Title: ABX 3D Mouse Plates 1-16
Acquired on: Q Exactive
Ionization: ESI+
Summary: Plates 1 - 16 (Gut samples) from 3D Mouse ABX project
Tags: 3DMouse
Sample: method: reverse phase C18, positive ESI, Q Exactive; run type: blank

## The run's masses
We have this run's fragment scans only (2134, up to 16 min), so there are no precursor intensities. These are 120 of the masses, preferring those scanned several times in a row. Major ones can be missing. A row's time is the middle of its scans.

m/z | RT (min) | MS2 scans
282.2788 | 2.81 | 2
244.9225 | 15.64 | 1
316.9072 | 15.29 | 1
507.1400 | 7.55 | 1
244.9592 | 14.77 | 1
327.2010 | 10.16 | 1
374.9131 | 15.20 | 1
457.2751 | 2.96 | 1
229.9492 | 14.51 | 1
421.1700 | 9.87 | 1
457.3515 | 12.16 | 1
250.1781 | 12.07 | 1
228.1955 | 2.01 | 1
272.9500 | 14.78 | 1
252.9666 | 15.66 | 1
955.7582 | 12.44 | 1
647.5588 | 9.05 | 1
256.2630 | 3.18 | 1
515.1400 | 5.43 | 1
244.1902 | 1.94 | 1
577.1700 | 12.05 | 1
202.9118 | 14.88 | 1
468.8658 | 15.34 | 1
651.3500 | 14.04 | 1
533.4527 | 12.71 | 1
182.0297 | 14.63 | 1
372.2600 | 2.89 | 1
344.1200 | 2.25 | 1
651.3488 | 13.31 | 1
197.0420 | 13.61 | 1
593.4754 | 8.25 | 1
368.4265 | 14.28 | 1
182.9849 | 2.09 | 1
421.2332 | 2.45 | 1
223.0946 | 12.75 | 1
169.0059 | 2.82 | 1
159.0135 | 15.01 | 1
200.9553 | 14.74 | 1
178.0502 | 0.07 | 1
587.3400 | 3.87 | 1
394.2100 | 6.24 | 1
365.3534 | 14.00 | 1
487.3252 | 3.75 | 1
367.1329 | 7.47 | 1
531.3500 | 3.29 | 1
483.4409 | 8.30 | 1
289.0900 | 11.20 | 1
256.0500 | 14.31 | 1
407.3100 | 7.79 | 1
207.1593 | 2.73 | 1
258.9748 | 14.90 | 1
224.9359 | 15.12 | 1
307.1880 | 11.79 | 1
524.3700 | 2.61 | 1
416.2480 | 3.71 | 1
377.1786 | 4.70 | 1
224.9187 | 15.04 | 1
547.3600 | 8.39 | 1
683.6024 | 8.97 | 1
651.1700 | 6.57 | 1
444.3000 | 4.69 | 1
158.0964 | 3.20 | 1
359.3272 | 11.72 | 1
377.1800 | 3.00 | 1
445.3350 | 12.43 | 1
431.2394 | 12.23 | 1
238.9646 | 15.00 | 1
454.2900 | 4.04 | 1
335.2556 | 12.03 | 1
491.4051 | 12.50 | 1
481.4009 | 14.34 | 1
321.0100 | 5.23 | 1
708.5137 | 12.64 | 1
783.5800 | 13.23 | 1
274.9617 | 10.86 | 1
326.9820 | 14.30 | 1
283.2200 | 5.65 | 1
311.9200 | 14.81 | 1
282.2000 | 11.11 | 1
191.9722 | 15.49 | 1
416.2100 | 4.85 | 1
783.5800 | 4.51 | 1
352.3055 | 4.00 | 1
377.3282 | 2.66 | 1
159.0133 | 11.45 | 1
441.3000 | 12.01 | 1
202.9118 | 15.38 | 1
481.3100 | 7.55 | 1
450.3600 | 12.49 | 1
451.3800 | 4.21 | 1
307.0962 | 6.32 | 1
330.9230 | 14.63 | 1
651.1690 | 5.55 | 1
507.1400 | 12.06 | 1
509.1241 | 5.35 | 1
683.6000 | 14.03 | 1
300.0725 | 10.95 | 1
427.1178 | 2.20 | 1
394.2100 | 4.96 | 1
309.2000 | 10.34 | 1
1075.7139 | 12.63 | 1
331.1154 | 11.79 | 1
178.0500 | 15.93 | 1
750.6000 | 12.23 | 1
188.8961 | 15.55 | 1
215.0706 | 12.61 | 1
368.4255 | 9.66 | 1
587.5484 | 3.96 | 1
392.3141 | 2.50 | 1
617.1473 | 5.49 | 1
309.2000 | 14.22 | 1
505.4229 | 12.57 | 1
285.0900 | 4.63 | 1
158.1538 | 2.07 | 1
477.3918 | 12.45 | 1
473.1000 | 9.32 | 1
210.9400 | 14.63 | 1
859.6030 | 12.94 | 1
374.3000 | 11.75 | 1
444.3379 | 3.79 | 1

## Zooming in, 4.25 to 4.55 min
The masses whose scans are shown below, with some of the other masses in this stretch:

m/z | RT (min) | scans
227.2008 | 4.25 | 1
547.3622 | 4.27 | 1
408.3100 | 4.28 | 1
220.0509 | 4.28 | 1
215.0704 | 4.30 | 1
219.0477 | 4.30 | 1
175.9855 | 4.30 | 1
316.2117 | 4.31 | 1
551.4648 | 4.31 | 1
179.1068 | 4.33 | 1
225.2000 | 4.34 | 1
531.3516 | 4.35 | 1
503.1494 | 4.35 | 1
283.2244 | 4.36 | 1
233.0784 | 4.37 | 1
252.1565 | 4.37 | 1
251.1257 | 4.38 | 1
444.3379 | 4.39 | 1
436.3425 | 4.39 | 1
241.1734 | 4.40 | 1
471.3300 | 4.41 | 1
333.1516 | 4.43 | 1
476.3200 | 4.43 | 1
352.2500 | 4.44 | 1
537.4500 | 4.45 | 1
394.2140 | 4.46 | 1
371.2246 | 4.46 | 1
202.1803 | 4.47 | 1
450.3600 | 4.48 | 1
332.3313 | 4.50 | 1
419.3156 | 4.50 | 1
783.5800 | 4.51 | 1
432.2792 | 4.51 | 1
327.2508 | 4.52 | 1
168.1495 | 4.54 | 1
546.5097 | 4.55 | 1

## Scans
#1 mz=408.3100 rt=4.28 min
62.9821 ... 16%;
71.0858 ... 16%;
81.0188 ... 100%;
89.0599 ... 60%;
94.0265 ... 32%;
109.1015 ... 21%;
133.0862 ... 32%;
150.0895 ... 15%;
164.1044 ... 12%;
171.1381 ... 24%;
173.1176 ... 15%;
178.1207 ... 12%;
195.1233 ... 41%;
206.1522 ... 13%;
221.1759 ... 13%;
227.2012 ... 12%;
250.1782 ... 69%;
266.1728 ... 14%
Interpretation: Best ion formula, uncertain: C22H43NNaO4+. (p = 0.67).
Peaks:
- 266.1728: C13H25NNaO3+
- 250.1782: C13H25NNaO2+
- 227.2012: C14H27O2+
- 221.1759: C11H25O4+
- 206.1522: C11H21NNaO+
- 178.1207: C9H17NNaO+
- 173.1176: C9H17O3+
- 171.1381: C10H19O2+
- 164.1044: C8H15NNaO+
- 150.0895: C7H13NNaO+
- 109.1015: C8H13+
- 94.0265: C3H5NNaO+
- 71.0858: C5H11+

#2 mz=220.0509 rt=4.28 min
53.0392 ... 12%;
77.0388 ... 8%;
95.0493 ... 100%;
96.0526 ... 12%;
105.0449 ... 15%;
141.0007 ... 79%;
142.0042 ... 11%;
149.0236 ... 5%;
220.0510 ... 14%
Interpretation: [M+H]+ of C12H10O2S, probably Diphenylsulfone, O=S(=O)(c1ccccc1)c1ccccc1. (p = 0.84) Class: Benzene and substituted derivatives. The selected precursor is its M+1 isotope peak.

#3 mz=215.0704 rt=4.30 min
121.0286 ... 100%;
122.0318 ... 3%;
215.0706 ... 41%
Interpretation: [M+H]+ of C13H10O3; best candidate, uncertain: Phenyl salicylate, O=C(Oc1ccccc1)c1ccccc1O. (p = 0.53).
Structure candidates for C13H10O3 [M+H]+, most likely first:
- 53% Phenyl salicylate, O=C(Oc1ccccc1)c1ccccc1O
- 12% 4,4'-Dihydroxybenzophenone, O=C(c1ccc(O)cc1)c1ccc(O)cc1
- 35% something else

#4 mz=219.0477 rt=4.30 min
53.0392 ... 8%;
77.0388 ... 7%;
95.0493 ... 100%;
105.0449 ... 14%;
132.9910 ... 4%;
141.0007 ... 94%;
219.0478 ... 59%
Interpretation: [M+H]+ of C12H10O2S, probably Diphenylsulfone, O=S(=O)(c1ccccc1)c1ccccc1. (p = 0.89). Class: Benzene and substituted derivatives.
Peaks:
- 219.0478: C12H11O2S+ precursor
- 141.0007: C6H5O2S+ loss of C6H6
- 95.0493: C6H7O+
- 77.0388: C6H5+ phenyl
- 53.0392: C4H5+
Structure candidates for C12H10O2S [M+H]+, most likely first:
- 89% Diphenylsulfone, O=S(=O)(c1ccccc1)c1ccccc1
- 11% something else

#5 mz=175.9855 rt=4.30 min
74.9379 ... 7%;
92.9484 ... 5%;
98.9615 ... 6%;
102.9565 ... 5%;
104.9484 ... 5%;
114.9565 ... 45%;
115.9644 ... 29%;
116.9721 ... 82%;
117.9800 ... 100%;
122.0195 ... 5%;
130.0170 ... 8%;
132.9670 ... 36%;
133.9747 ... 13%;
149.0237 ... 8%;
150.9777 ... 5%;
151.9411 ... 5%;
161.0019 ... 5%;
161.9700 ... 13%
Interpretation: Reads as inorganic or metal-containing ion. (p = 0.80)

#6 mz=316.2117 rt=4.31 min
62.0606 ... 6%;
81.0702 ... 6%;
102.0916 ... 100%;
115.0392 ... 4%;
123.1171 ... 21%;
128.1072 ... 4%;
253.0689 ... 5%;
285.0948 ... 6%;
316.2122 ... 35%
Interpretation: Ion C16H30NO5+, likely [M+H]+ of C16H29NO5; structure open. (p = 0.90). Class: Fatty Acyls.
Peaks:
- 316.2122: C16H30NO5+ precursor
- 123.1171: C9H15+
- 115.0392: C5H7O3+
- 102.0916: C5H12NO+
- 81.0702: C6H9+
- 62.0606: C2H8NO+
Structure candidates for C16H29NO5 [M+H]+, most likely first:
- 11% COC(=O)CCC(=O)OCCN1C(C)(C)CC(O)CC1(C)C
- 3% CC1(C)CC(OC(=O)CCCC(=O)O)CC(C)(C)N1CCO (in silico)
- 3% COC(=O)CCC(=O)OC1CC(C)(C)N(CCO)C(C)(C)C1 (in silico)
- 83% something else

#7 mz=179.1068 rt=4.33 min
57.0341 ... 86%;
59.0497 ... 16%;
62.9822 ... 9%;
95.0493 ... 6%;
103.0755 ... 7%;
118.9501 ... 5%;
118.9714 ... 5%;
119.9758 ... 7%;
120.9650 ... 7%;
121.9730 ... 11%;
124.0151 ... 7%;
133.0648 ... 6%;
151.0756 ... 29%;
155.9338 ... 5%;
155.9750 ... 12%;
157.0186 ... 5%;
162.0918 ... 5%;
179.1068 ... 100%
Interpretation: Ion C11H15O2+, likely [M+H]+ of C11H14O2; structure open. (p = 0.91).
Peaks:
- 179.1068: C11H15O2+ precursor
- 151.0756: C9H11O2+ loss of C2H4
- 133.0648: C9H9O+ loss of C2H6O
- 103.0755: C5H11O2+ loss of C6H4
- 95.0493: C6H7O+ loss of C5H8O
- 59.0497: C3H7O+
- 57.0341: C3H5O+

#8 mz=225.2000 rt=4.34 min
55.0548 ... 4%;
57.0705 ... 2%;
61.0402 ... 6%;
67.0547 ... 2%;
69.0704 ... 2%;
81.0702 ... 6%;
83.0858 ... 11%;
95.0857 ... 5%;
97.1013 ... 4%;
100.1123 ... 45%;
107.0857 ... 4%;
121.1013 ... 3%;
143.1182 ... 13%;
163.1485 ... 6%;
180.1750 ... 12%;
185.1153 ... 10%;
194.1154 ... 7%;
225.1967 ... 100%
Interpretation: No annotation.

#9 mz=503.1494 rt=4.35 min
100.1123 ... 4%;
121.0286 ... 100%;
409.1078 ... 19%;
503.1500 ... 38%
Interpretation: Ion C32H23O6+, likely [M+H]+ of C32H22O6; structure open. (p = 0.89). Class: Benzene and substituted derivatives.
Peaks:
- 503.1500: C32H23O6+ precursor
- 409.1078: C26H17O5+ loss of C6H6O

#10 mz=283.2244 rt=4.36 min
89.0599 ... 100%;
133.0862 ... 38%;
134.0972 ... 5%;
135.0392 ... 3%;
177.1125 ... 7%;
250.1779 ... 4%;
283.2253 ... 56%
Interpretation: Low-mass fragments fit 89.0599 C4H9O2+.

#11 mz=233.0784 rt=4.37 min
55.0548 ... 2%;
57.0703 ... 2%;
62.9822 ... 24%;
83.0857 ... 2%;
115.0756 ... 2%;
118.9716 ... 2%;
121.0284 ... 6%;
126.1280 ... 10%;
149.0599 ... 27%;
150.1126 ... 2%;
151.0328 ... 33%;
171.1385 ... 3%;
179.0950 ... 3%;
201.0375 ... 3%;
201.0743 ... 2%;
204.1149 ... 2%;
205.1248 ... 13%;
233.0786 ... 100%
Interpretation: Low-mass fragments fit 83.0857 C6H11+, 57.0703 C4H9+, 55.0548 C4H7+.

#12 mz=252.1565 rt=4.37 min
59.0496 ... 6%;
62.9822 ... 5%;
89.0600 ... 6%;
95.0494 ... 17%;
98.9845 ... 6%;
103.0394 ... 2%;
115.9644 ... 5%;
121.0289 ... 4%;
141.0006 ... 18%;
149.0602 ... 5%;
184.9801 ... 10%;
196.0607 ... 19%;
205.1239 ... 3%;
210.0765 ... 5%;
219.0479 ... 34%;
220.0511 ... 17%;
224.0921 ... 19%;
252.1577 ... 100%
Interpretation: Low-mass fragments fit 103.0394 C4H7O3+, 89.0600 C4H9O2+, 59.0496 C3H7O+.

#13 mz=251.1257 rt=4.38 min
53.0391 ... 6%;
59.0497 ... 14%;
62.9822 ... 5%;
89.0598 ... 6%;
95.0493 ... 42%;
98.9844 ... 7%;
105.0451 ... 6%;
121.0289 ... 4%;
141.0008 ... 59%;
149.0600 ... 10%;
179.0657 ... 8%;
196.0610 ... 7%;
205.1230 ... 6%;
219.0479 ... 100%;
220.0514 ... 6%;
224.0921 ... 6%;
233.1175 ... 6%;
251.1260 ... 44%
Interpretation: Low-mass fragments fit 105.0451 C6H5N2+, 89.0598 C4H9O2+, 59.0497 C3H7O+, 53.0391 C4H5+.

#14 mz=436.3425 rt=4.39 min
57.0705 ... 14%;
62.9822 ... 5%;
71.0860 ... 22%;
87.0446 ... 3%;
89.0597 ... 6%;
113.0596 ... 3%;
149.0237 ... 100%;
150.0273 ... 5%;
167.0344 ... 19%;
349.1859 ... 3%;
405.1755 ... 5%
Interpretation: Ion C26H46NO4+, likely [M+NH4]+ of C26H42O4; structure open. (p = 0.91). Class: Benzene and substituted derivatives.
Peaks:
- 167.0344: C8H7O4+
- 149.0237: C8H5O3+
- 71.0860: C5H11+
- 57.0705: C4H9+
Structure candidates for C26H42O4 [M+NH4]+, most likely first:
- 11% Dinonyl phthalate, CCCCCCCCCOC(=O)c1ccccc1C(=O)OCCCCCCCCC
- 5% Octyl decyl phthalate, CCCCCCCCCCOC(=O)c1ccccc1C(=O)OCCCCCCCC
- 4% 1-O-heptyl 2-O-undecyl benzene-1,2-dicarboxylate, CCCCCCCCCCCOC(=O)c1ccccc1C(=O)OCCCCCCC
- 3% bis(2-ethylheptyl) benzene-1,2-dicarboxylate, CCCCCC(CC)COC(=O)c1ccccc1C(=O)OCC(CC)CCCCC
- 77% something else

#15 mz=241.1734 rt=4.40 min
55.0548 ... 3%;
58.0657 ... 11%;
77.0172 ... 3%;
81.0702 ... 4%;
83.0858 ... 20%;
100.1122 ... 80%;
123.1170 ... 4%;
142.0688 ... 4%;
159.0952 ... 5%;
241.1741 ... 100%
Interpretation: Tentative: N,N'-Dicyclohexylthiourea (C13H24N2S, [M+H]+), S=C(NC1CCCCC1)NC1CCCCC1, or a close isomer.
Peaks:
- 241.1741: C13H25N2S+ precursor
- 159.0952: C7H15N2S+ loss of C6H10
- 142.0688: C7H12NS+ loss of C6H13N
- 100.1122: C6H14N+
- 83.0858: C6H11+
- 55.0548: C4H7+

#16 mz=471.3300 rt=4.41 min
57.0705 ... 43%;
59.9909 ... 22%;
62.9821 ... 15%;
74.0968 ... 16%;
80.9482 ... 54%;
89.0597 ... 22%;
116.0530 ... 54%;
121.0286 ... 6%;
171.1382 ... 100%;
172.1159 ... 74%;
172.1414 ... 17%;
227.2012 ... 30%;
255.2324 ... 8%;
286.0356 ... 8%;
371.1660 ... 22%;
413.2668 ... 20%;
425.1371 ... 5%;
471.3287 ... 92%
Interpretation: Low-mass fragments fit 89.0597 C4H9O2+, 74.0968 C4H12N+, 57.0705 C4H9+.

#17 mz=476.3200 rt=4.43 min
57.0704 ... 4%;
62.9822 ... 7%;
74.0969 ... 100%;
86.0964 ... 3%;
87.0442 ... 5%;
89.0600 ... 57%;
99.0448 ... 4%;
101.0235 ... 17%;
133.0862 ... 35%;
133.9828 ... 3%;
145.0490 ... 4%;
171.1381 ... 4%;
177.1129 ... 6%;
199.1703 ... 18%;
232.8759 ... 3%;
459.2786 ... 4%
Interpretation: Low-mass fragments fit 101.0235 C4H5O3+, 89.0600 C4H9O2+, 74.0969 C4H12N+. Candidate ion formulas, none certain: C24H46NO8+, score 0.10.

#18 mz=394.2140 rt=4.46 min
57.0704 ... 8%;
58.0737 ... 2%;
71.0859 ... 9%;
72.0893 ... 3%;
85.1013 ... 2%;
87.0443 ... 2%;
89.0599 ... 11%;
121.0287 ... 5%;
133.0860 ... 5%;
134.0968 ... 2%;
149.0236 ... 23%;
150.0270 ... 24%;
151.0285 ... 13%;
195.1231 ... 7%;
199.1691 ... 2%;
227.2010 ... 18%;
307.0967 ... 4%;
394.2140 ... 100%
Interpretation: Low-mass fragments fit 134.0968 C9H12N+, 89.0599 C4H9O2+, 87.0443 C4H7O2+, 85.1013 C6H13+, 71.0859 C5H11+, 57.0704 C4H9+.

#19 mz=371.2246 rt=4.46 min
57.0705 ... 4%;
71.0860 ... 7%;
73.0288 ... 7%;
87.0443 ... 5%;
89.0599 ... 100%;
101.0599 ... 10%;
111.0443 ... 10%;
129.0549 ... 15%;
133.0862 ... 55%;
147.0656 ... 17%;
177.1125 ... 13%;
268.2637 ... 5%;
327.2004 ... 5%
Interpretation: [M+H]+ of C16H34O9, probably Octaethylene glycol, OCCOCCOCCOCCOCCOCCOCCOCCO. (p = 0.83).
Peaks:
- 327.2004: C14H31O8+ loss of C2H4O
- 177.1125: C8H17O4+
- 147.0656: C6H11O4+
- 133.0862: C6H13O3+
- 129.0549: C6H9O3+
- 111.0443: C6H7O2+
- 101.0599: C5H9O2+
- 89.0599: C4H9O2+
- 87.0443: C4H7O2+
- 73.0288: C3H5O2+
- 71.0860: C5H11+
- 57.0705: C4H9+
Structure candidates for C16H34O9 [M+H]+, most likely first:
- 83% Octaethylene glycol, OCCOCCOCCOCCOCCOCCOCCOCCO
- 17% something else

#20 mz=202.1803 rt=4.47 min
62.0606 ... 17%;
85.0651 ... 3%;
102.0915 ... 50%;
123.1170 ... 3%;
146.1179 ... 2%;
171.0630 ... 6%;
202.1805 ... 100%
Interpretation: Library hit: 4-Hydroxy-1-(2-hydroxyethyl)-2,2,6,6-tetramethylpiperidine; C11H23NO2; [M+H]+; CC1(C)CC(O)CC(C)(C)N1CCO. Stereochemistry is not determined.
Peaks:
- 202.1805: C11H24NO2+ precursor
- 146.1179: C7H16NO2+ loss of C4H8
- 123.1170: C9H15+
- 102.0915: C5H12NO+
- 85.0651: C5H9O+
- 62.0606: C2H8NO+

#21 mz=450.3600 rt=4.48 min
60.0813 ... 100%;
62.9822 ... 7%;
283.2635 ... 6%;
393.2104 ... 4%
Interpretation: Low-mass fragments fit 60.0813 C3H10N+. Candidate ion formulas, none certain: C27H48NO4+, score 0.49.

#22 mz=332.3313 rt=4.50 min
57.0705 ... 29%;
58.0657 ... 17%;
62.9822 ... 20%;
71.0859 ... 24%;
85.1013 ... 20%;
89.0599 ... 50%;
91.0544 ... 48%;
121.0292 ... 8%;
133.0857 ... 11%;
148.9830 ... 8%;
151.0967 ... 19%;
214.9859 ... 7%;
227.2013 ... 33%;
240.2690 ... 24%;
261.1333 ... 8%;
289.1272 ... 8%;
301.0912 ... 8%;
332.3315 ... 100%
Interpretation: Best ion formula, uncertain: C23H42N+.

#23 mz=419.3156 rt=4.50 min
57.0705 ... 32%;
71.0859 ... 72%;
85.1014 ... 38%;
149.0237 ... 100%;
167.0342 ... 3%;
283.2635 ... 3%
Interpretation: Ion C26H43O4+, likely [M+H]+ of C26H42O4; structure open. (p = 0.99). Class: Benzene and substituted derivatives.
Peaks:
- 149.0237: C8H5O3+
- 85.1014: C6H13+
- 71.0859: C5H11+
- 57.0705: C4H9+

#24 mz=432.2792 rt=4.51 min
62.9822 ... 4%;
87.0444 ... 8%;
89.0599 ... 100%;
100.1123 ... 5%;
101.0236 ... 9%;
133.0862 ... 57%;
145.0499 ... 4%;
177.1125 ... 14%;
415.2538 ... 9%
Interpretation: Nonaethylene glycol, OCCOCCOCCOCCOCCOCCOCCOCCOCCO or a close isomer (C18H38O10, [M+NH4]+). (p = 0.92). Class: Organooxygen compounds.
Peaks:
- 415.2538: C18H39O10+ loss of NH3
- 177.1125: C8H17O4+
- 145.0499: C6H9O4+
- 133.0862: C6H13O3+
- 101.0236: C4H5O3+
- 89.0599: C4H9O2+
- 87.0444: C4H7O2+
Structure candidates for C18H38O10 [M+NH4]+, most likely first:
- 43% Nonaethylene glycol, OCCOCCOCCOCCOCCOCCOCCOCCOCCO
- 57% something else

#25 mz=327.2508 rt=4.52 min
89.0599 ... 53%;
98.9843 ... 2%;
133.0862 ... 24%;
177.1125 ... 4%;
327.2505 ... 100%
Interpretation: Best ion formula, uncertain: C17H36NaO4+. (p = 0.57)

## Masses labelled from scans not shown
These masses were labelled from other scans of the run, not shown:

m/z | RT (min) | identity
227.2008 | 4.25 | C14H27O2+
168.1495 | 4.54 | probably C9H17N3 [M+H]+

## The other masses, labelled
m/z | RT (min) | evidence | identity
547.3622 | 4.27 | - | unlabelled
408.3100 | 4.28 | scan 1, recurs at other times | tentatively C22H43NNaO4+ (perhaps background, or a peak's tail)
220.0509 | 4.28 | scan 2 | perhaps an isotope peak of C12H11O2S+
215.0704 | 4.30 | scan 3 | tentatively Phenyl salicylate, C13H10O3 [M+H]+, usually a lab contaminant
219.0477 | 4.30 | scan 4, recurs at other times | likely Diphenylsulfone, C12H10O2S [M+H]+, usually a lab contaminant (perhaps background, or a peak's tail)
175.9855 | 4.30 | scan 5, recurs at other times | probably an inorganic or metal-containing ion (perhaps background, or a peak's tail)
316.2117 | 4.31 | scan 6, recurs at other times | probably C16H29NO5 [M+H]+ (perhaps background, or a peak's tail)
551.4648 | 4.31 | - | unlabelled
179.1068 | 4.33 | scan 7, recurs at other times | probably C11H14O2 [M+H]+ (perhaps background, or a peak's tail)
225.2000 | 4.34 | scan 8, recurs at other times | unlabelled (perhaps background, or a peak's tail)
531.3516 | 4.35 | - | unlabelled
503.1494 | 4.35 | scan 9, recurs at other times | probably C32H22O6 [M+H]+ (perhaps background, or a peak's tail)
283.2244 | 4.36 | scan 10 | unlabelled
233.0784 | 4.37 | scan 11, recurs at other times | unlabelled (perhaps background, or a peak's tail)
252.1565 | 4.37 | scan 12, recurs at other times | unlabelled (perhaps background, or a peak's tail)
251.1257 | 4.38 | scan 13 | unlabelled
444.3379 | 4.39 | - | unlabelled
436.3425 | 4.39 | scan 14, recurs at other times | probably C26H42O4 [M+NH4]+ (perhaps background, or a peak's tail)
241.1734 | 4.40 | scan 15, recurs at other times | tentatively N,N'-Dicyclohexylthiourea or an isomer, C13H24N2S [M+H]+, usually a lab contaminant (perhaps background, or a peak's tail)
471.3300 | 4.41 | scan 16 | unlabelled
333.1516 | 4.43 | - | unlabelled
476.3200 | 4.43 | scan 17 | unlabelled
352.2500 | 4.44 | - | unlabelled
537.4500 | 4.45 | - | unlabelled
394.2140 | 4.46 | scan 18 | unlabelled
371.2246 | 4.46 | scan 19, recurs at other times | likely Octaethylene glycol, C16H34O9 [M+H]+, usually a lab contaminant (perhaps background, or a peak's tail)
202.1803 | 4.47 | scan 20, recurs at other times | putatively 4-Hydroxy-1-(2-hydroxyethyl)-2,2,6,6-tetramethylpiperidine, C11H23NO2 [M+H]+, usually a lab contaminant (perhaps background, or a peak's tail)
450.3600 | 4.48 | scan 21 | unlabelled
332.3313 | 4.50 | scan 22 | tentatively C23H42N+
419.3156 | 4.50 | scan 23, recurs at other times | probably C26H42O4 [M+H]+ (perhaps background, or a peak's tail)
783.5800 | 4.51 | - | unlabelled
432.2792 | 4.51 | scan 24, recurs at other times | Nonaethylene glycol or an isomer, C18H38O10 [M+NH4]+, usually a lab contaminant (perhaps background, or a peak's tail)
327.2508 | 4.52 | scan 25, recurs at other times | tentatively C17H36NaO4+ (perhaps background, or a peak's tail)
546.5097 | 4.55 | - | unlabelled